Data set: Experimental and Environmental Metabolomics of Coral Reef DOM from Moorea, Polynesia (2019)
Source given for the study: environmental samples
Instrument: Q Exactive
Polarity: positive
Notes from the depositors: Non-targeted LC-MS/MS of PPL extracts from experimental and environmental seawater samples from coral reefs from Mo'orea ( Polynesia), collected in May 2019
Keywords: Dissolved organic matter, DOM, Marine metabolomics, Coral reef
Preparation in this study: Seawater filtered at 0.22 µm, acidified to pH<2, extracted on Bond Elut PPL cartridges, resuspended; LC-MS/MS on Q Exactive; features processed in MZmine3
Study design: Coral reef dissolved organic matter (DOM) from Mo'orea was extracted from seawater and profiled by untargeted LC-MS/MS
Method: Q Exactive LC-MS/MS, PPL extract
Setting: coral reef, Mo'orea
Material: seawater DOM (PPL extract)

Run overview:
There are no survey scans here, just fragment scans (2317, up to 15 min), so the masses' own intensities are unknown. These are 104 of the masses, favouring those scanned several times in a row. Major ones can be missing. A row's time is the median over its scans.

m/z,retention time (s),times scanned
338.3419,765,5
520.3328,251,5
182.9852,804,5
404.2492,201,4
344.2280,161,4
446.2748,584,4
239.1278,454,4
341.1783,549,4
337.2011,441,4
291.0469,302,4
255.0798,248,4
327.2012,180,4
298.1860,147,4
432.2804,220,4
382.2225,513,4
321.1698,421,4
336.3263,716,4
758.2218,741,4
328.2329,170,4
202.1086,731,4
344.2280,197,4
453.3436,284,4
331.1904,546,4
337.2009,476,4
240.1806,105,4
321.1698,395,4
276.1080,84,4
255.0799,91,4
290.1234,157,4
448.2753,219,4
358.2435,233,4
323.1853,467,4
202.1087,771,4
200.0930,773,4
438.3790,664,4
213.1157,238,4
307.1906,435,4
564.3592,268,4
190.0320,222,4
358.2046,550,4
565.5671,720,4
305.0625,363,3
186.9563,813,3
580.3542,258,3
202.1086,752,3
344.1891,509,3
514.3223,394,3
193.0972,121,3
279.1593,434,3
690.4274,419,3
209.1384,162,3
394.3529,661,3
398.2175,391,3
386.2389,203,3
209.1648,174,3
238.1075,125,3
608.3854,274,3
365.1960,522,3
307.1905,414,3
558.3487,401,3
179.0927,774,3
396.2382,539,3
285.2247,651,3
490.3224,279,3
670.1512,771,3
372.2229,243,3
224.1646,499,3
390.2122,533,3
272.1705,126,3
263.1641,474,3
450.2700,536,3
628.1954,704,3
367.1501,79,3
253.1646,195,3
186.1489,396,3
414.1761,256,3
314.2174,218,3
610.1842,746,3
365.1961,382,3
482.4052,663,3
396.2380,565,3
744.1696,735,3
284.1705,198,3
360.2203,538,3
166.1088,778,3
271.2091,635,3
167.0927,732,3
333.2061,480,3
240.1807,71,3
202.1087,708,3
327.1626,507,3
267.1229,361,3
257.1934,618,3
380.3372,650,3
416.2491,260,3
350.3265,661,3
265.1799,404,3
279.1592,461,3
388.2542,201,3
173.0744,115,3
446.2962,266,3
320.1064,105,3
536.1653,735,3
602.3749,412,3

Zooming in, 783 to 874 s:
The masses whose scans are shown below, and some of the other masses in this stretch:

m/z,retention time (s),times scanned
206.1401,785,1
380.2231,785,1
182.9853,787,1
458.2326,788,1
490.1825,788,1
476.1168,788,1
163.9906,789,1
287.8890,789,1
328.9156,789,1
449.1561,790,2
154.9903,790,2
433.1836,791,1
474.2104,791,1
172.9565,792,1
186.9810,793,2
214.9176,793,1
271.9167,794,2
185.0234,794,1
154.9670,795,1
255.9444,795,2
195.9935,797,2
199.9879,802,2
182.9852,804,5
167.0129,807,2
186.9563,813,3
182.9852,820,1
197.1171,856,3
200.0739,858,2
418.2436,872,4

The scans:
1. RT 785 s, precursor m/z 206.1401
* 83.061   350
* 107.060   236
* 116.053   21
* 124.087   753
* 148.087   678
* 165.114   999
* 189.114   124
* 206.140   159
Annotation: Composition C10H16N5+; not identified further. Estimated probability 1.00.
Peak formulas, by exact mass:
- 83.061 C4H7N2+
- 107.060 C6H7N2+ (loss of C4H9N3)
- 124.087 C6H10N3+ (loss of C4H6N2)
- 148.087 C8H10N3+ (loss of C2H6N2)
- 165.114 C8H13N4+ (loss of C2H3N)
- 189.114 C10H13N4+ (loss of NH3)
- 206.140 C10H16N5+ (precursor)

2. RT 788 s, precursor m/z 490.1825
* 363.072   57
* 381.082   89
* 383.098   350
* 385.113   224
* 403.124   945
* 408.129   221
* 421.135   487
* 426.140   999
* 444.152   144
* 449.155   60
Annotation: Reads as metal adduct ion. Estimated probability 0.61.

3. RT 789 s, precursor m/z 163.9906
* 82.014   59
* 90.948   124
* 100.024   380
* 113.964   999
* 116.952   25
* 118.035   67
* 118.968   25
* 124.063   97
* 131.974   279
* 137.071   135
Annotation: Likely iron adduct ion: FeC5H6N3+. Estimated probability 0.90.

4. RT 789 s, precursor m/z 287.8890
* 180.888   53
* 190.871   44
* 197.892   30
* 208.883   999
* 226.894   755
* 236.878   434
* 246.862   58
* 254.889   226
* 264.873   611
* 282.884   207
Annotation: Reads as inorganic or metal-containing ion. Estimated probability 0.80.

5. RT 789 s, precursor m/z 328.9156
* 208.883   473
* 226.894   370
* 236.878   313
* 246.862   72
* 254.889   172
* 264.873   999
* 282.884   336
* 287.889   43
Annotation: Reads as inorganic or metal-containing ion. Estimated probability 0.80.

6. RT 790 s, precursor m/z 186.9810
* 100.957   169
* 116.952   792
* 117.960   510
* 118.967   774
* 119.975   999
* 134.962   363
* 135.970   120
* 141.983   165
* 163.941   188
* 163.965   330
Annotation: Reads as inorganic or metal-containing ion. Estimated probability 0.80.

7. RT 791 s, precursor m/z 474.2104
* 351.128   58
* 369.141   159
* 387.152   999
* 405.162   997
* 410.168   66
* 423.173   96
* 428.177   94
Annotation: Ranked ion formulas (unconfirmed): C18H37NO11P+ 0.15. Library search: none.

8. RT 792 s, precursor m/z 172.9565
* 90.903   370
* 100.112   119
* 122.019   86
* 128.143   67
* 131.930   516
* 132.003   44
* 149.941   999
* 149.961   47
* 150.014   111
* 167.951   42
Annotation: Reads as inorganic or metal-containing ion. Estimated probability 0.80.

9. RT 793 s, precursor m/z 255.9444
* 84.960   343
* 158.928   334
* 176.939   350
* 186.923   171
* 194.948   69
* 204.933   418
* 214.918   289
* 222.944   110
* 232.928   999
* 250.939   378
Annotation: Reads as inorganic or metal-containing ion. Estimated probability 0.80.

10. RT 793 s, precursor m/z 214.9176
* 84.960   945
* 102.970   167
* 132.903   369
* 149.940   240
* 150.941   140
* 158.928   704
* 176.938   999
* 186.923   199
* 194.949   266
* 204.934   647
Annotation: Reads as inorganic or metal-containing ion. Estimated probability 0.80.

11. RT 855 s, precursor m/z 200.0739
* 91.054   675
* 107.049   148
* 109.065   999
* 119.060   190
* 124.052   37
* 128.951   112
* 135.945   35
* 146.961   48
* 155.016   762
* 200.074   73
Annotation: Composition C9H14NO2S+; not identified further. Estimated probability 1.00.
Peak formulas, by exact mass:
- 91.054 C7H7+
- 107.049 C7H7O+ (loss of C2H7NOS)
- 109.065 C7H9O+ (loss of C2H5NOS)
- 155.016 C7H7O2S+ (loss of C2H7N)
- 200.074 C9H14NO2S+ (precursor)

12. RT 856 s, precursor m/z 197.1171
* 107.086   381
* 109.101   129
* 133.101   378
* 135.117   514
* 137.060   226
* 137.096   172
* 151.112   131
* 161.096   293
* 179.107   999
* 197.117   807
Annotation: [M+H]+, C11H16O3, CC1(C)CC(O)CC2(C)OC(=O)C=C12, Loliolide [level 2].
Peak formulas, by exact mass:
- 107.086 C8H11+ (loss of C3H6O3)
- 109.101 C8H13+ (loss of C3H4O3)
- 133.101 C10H13+ (loss of CH2O2 + H2O)
- 135.117 C10H15+ (loss of CH2O3)
- 137.060 C8H9O2+ (loss of C3H8O)
- 137.096 C9H13O+ (loss of C2H4O2)
- 151.112 C10H15O+ (loss of CH2O2)
- 161.096 C11H13O+ (loss of 2 H2O)
- 179.107 C11H15O2+ (loss of H2O)
- 197.117 C11H17O3+ (precursor)

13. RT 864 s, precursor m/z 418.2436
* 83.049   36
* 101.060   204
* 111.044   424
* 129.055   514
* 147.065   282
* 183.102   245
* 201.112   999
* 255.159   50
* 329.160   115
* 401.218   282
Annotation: Level 3: C20H32O8 | [M+NH4]+ | (AA-BD)2 cylic or isomer | O=C1CCCCC(=O)OCCCCOC(=O)CCCCC(=O)OCCCCO1.
Peak formulas, by exact mass:
- 83.049 C5H7O+
- 101.060 C5H9O2+
- 111.044 C6H7O2+
- 129.055 C6H9O3+
- 147.065 C6H11O4+
- 183.102 C10H15O3+
- 201.112 C10H17O4+
- 255.159 C14H23O4+
- 401.218 C20H33O8+ (loss of NH3)

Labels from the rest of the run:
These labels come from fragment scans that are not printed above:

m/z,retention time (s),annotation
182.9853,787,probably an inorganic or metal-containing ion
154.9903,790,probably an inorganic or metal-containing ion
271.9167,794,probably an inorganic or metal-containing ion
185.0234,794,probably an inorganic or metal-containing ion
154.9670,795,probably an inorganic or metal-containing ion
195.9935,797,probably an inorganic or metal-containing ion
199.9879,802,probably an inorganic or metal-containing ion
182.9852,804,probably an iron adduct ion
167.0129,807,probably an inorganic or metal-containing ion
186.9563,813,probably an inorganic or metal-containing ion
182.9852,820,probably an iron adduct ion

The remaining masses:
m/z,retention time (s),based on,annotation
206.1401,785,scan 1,C10H16N5+
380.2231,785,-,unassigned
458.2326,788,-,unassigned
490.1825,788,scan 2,probably a metal adduct ion
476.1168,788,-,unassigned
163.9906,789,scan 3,probably an iron adduct ion
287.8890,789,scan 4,probably an inorganic or metal-containing ion
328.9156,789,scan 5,probably an inorganic or metal-containing ion
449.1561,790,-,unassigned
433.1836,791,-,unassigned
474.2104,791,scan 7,unassigned
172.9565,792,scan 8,probably an inorganic or metal-containing ion
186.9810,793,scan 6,probably an inorganic or metal-containing ion
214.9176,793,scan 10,probably an inorganic or metal-containing ion
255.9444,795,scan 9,probably an inorganic or metal-containing ion
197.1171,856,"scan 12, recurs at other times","putatively Loliolide, C11H16O3 [M+H]+ (perhaps background, or a peak's tail)"
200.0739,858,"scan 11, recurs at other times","C9H14NO2S+ (perhaps background, or a peak's tail)"
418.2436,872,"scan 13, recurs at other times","tentatively (AA-BD)2 cylic or an isomer, C20H32O8 [M+NH4]+, usually a lab contaminant (perhaps background, or a peak's tail)"